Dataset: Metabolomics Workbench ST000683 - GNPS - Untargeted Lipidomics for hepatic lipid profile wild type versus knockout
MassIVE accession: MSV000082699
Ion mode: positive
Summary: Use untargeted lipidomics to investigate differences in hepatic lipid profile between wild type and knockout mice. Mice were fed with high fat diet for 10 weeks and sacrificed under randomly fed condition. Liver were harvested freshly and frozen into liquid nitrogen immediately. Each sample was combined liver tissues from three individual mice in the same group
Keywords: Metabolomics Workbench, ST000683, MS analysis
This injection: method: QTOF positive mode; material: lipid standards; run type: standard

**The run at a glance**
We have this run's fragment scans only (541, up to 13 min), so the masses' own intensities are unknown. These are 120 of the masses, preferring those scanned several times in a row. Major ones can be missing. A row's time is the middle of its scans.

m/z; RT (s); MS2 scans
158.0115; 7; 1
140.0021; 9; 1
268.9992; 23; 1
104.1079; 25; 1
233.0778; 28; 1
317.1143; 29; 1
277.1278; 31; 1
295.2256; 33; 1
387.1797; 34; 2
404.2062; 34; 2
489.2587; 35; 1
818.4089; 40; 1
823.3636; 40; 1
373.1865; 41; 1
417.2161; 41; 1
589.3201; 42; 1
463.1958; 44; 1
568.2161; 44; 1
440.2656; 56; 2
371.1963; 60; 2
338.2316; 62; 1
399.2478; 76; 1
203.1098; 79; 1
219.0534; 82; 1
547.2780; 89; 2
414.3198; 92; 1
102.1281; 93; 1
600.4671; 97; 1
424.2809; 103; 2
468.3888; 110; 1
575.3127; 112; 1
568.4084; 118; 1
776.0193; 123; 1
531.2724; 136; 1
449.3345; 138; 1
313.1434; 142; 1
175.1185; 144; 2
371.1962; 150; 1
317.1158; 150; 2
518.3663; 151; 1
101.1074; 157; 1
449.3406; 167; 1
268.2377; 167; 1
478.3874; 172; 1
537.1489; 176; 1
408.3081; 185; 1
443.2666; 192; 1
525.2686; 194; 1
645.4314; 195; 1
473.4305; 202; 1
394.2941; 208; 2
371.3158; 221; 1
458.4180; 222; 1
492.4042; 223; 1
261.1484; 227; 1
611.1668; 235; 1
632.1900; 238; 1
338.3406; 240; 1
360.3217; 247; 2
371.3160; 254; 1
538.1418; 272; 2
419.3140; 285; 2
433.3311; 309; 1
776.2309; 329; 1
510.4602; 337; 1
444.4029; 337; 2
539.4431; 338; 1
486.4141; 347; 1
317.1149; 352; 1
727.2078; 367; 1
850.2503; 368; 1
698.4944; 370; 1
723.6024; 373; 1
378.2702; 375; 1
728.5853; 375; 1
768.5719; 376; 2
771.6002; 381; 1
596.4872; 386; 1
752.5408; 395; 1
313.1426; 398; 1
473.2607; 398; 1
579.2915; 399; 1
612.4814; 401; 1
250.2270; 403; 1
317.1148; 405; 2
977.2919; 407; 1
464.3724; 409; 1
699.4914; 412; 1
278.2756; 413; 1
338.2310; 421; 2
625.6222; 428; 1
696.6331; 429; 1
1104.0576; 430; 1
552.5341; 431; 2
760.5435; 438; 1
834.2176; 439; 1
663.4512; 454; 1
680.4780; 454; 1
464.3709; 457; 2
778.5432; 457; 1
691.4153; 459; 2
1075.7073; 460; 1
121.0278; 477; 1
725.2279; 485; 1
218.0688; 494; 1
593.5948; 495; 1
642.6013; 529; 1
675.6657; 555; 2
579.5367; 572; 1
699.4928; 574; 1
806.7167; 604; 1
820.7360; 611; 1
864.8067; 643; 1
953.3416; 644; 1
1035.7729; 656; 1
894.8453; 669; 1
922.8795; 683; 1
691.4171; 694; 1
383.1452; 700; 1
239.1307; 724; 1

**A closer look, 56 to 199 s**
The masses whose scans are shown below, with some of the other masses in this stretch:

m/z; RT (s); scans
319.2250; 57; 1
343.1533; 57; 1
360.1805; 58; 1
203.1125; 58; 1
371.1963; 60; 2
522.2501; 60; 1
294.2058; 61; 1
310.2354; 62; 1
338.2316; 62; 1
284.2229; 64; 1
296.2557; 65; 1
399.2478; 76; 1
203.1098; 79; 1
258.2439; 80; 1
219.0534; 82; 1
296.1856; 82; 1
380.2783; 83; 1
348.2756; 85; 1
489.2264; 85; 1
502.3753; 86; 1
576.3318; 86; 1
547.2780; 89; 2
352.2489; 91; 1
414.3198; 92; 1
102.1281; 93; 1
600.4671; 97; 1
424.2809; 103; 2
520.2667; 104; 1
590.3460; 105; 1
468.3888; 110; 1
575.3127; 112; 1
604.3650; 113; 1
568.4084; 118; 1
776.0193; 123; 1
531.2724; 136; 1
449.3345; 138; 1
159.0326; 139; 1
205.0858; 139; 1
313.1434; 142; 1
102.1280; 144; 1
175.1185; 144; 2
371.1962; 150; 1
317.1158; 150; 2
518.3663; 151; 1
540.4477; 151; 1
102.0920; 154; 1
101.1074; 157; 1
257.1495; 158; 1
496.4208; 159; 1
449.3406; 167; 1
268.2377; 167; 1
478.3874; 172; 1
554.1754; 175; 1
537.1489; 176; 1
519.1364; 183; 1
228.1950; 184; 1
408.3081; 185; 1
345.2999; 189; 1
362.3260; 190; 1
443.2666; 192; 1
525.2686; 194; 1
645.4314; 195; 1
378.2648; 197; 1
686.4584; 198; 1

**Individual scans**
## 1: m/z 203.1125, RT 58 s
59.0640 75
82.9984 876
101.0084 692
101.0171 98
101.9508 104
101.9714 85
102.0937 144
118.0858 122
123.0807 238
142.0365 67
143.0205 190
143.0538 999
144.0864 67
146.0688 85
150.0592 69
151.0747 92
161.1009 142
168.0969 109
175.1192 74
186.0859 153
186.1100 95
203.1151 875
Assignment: Precursor loses NH3 to 186.0859, C2H2O to 161.1009. By mass alone: 118.0858 C5H12NO2+.

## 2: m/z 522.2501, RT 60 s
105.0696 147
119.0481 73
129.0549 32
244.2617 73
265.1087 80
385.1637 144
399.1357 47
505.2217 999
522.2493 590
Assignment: Precursor loses NH3 to 505.2217. Candidate ion formulas, none certain: C27H40NO7S+, score 0.51. Top candidate: [M+NH4]+ of C27H36O7S. Assuming C27H40NO7S+: fragments: 505.2217 C27H37O7S+, 385.1637 C22H25O6+, 265.1087 C11H21O5S+, 244.2617 C15H34NO+, 119.0481 C8H7O+, 105.0696 C8H9+.

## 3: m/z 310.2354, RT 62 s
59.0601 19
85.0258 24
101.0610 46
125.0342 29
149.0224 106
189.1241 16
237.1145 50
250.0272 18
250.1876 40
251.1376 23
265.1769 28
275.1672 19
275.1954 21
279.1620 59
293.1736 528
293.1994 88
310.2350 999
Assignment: Tentative composition C16H33NNaO3+. This ion alone may not settle the call.

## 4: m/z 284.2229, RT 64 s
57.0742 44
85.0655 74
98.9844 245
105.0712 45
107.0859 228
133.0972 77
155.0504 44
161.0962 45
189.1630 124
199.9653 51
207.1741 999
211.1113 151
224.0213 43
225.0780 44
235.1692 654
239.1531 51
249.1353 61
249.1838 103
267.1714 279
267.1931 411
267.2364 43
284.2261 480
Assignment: Candidate ion formulas, none certain: C16H30NO3+, score 0.81. Assuming C16H30NO3+: peaks explained: 267.1931 C16H27O3+, 249.1838 C16H25O2+, 235.1692 C15H23O2+, 207.1741 C14H23O+, 189.1630 C14H21+, 107.0859 C8H11+, 85.0655 C5H9O+.

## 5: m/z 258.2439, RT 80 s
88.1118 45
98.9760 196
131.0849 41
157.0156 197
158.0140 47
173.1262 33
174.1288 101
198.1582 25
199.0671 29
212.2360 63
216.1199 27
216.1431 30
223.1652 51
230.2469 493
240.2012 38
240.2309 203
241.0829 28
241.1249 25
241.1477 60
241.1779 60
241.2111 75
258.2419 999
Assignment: By mass alone: 88.1118 C5H14N+.

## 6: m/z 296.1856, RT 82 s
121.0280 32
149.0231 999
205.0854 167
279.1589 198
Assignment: Likely Dibutyl phthalate, CCCCOC(=O)c1ccccc1C(=O)OCCCC or a close isomer (C16H22O4, [M+NH4]+). Confidence 0.90.
Peak assignments: 149.0231 = C8H5O3+; 279.1589 = C16H23O4+ (loss of NH3)
Candidates for C16H22O4 [M+NH4]+, with the chance of each: 45% Dibutyl phthalate, CCCCOC(=O)c1ccccc1C(=O)OCCCC; 3% Diisobutyl phthalate, CC(C)COC(=O)c1ccccc1C(=O)OCC(C)C; 52% not listed

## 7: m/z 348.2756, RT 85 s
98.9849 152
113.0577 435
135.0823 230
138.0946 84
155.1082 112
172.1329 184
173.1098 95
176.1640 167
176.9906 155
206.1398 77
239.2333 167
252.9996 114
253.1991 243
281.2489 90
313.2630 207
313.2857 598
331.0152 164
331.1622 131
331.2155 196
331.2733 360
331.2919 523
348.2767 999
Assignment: No annotation.

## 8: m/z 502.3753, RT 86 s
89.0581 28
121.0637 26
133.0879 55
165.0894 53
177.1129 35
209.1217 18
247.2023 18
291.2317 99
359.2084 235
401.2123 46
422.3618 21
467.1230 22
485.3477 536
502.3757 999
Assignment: Precursor loses NH3 to 485.3477.

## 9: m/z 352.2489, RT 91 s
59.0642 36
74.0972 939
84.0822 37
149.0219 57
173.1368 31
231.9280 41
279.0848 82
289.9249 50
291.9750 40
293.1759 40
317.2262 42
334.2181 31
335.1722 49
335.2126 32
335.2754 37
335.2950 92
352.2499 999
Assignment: By mass alone: 74.0972 C4H12N+. Candidate ion formulas, none certain: C20H34NO4+, score 0.18; C17H38NO4S+, score 0.13.

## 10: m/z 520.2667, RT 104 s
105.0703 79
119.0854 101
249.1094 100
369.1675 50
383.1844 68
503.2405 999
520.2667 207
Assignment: Tentative composition C31H38NO6+. Confidence 0.58.
Peak assignments: 105.0703 = C8H9+; 119.0854 = C9H11+; 369.1675 = C22H25O5+; 383.1844 = C23H27O5+; 503.2405 = C31H35O6+ (loss of NH3); 520.2667 = C31H38NO6+ precursor

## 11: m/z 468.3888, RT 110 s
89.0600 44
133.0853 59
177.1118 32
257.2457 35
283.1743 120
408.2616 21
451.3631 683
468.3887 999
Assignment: Tentatively Hexaethylene glycol monododecyl ether, CCCCCCCCCCCCOCCOCCOCCOCCOCCOCCO or a related isomer (C24H50O7, [M+NH4]+). Confidence 0.69.
Peak assignments: 257.2457 = C16H33O2+; 283.1743 = C12H27O7+; 451.3631 = C24H51O7+ (loss of NH3); 468.3887 = C24H54NO7+ precursor

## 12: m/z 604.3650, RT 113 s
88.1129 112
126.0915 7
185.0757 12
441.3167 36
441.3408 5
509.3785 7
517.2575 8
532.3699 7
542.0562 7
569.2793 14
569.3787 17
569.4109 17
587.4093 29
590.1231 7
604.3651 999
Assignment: By mass alone: 126.0915 C7H12NO+, 88.1129 C5H14N+.

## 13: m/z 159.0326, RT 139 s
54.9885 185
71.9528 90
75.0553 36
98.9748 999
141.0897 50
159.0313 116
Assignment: Likely inorganic or metal-containing ion. Confidence 0.80.

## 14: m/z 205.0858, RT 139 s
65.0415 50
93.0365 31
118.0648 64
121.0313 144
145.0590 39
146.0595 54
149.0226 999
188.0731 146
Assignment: Tentatively Monobutyl phthalate, CCCCOC(=O)c1ccccc1C(=O)O or a related isomer (C12H14O4, [M+H-H2O]+). Confidence 0.62.
Peak assignments: 149.0226 = C8H5O3+ (loss of C4H8)
Candidates for C12H14O4 [M+H-H2O]+, with the chance of each: 35% Monobutyl phthalate, CCCCOC(=O)c1ccccc1C(=O)O; 65% not listed

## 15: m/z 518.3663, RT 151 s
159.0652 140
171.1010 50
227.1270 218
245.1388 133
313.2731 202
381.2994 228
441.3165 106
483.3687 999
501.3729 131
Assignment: Ion C27H52NO8+, likely [M+NH4]+ of C27H48O8; structure open.

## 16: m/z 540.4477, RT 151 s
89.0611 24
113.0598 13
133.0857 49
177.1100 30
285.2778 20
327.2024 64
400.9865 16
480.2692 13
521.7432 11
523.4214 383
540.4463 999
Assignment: Precursor loses NH3 to 523.4214.

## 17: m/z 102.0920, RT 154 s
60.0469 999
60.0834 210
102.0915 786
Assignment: Tentative composition C5H12NO+.

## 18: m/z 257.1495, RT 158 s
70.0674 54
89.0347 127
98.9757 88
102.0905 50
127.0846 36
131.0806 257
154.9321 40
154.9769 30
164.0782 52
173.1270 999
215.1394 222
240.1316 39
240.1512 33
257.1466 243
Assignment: Precursor loses C2H2O to 215.1394. Candidate ion formulas, none certain: C12H21N2O4+, score 0.89. Top candidate: [M+H]+ of C12H20N2O4. Assuming C12H21N2O4+: peaks explained: 215.1394 C10H19N2O3+, 173.1270 C8H17N2O2+, 131.0806 C5H11N2O2+, 102.0905 C5H12NO+, 89.0347 C2H5N2O2+.

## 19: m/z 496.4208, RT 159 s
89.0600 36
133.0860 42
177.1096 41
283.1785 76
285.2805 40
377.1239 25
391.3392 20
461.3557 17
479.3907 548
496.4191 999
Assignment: By mass alone: 133.0860 C6H13O3+, 89.0600 C4H9O2+.

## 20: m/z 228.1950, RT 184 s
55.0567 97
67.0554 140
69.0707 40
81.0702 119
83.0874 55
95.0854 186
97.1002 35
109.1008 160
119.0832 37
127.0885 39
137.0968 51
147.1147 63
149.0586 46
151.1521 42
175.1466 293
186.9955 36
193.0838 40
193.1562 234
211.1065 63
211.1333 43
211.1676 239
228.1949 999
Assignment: Ion formula C13H26NO2+; adduct and structure open. Confidence 1.00. Class: Fatty Acyls.
Peak assignments: 69.0707 = C5H9+; 81.0702 = C6H9+; 95.0854 = C7H11+; 97.1002 = C7H13+; 109.1008 = C8H13+; 175.1466 = C13H19+ (loss of 2 H2O + NH3); 211.1676 = C13H23O2+ (loss of NH3); 228.1949 = C13H26NO2+ precursor

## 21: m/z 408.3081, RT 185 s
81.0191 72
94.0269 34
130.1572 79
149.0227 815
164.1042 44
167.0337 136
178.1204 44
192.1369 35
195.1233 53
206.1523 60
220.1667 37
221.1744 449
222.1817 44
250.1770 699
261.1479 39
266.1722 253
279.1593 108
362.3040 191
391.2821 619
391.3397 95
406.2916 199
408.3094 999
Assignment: Ion formula C24H42NO4+; adduct and structure open. Confidence 0.99.
Peak assignments: 149.0227 = C8H5O3+; 167.0337 = C8H7O4+; 192.1369 = C12H18NO+; 206.1523 = C13H20NO+; 221.1744 = C11H25O4+; 279.1593 = C16H23O4+; 362.3040 = C23H40NO2+ (loss of CH2O2); 391.2821 = C24H39O4+ (loss of NH3); 408.3094 = C24H42NO4+ precursor

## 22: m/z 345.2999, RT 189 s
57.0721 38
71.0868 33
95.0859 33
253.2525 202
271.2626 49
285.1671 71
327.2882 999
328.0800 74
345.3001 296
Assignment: Ion formula C20H41O4+; adduct and structure open. Confidence 1.00.
Peak assignments: 253.2525 = C17H33O+ (loss of C3H8O3); 271.2626 = C17H35O2+ (loss of C3H6O2); 327.2882 = C20H39O3+ (loss of H2O); 345.3001 = C20H41O4+ precursor

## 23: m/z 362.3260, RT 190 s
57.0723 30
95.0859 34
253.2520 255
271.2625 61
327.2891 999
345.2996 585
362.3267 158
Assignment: Likely the lipid MG 17:0 (C20H40O4, [M+NH4]+). Confidence 0.83.
Peak assignments: 253.2520 = C17H33O+; 271.2625 = C17H35O2+ (loss of C3H9NO2); 327.2891 = C20H39O3+ (loss of H2O + NH3); 345.2996 = C20H41O4+ (loss of NH3); 362.3267 = C20H44NO4+ precursor

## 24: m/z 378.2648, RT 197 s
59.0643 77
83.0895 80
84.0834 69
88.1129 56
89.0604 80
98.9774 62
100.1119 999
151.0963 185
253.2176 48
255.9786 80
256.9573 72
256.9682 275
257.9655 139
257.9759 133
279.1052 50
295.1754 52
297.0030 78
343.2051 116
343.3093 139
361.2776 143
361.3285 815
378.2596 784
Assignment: By mass alone: 100.1119 C6H14N+, 89.0604 C4H9O2+, 88.1129 C5H14N+.

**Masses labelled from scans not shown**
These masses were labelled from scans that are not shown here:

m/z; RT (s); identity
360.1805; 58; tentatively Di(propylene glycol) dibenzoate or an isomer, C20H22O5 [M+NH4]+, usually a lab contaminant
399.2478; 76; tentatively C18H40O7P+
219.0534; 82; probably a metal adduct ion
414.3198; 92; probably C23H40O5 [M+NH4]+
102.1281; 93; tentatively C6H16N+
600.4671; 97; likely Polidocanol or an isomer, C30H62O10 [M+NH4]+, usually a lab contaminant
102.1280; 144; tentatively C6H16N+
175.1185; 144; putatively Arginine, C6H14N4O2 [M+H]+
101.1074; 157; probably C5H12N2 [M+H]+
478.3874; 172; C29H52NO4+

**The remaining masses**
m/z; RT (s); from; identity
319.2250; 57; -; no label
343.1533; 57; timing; probably [M+H]+ of the molecule that gives 360.1805 (tentatively Di(propylene glycol) dibenzoate or an isomer), usually a lab contaminant
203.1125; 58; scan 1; no label
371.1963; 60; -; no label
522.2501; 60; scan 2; no label
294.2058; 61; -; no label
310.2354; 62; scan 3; tentatively C16H33NNaO3+
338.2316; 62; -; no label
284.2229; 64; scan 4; no label
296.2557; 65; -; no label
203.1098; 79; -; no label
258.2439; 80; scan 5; no label
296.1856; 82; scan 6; likely Dibutyl phthalate or an isomer, C16H22O4 [M+NH4]+, usually a lab contaminant
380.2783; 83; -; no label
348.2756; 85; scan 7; no label
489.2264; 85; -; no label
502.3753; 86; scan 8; no label
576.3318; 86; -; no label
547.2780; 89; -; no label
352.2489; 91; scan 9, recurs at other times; no label (perhaps background, or a peak's tail)
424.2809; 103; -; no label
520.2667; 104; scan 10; tentatively C31H38NO6+
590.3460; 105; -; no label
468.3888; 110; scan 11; tentatively Hexaethylene glycol monododecyl ether or an isomer, C24H50O7 [M+NH4]+, usually a lab contaminant
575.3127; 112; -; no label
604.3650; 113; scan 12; no label
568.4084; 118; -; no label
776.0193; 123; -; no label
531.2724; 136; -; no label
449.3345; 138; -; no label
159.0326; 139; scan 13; probably an inorganic or metal-containing ion
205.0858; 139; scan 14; tentatively Monobutyl phthalate or an isomer, C12H14O4 [M+H-H2O]+, usually a lab contaminant
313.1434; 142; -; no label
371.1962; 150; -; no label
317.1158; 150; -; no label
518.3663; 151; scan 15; probably C27H48O8 [M+NH4]+
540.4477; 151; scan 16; no label
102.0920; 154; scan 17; tentatively C5H12NO+
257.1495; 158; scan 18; no label
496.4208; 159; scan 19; no label
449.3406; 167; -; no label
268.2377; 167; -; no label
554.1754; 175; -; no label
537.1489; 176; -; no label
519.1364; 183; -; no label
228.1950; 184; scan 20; C13H26NO2+
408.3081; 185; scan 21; C24H42NO4+
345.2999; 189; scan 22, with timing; probably [M+H]+ of the molecule that gives 362.3260 (likely MG 17:0)
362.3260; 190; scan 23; likely MG 17:0, C20H40O4 [M+NH4]+
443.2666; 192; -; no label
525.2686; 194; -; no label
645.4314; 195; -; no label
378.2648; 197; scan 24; no label
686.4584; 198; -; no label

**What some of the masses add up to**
- At 58 s, 2 masses probably come from one molecule, tentatively Di(propylene glycol) dibenzoate or an isomer (C20H22O5), usually a lab contaminant: 360.1805 [M+NH4]+ and 343.1533 [M+H]+.
- At 190 s, 2 masses probably come from one molecule, likely MG 17:0 (C20H40O4): 362.3260 [M+NH4]+ and 345.2999 [M+H]+.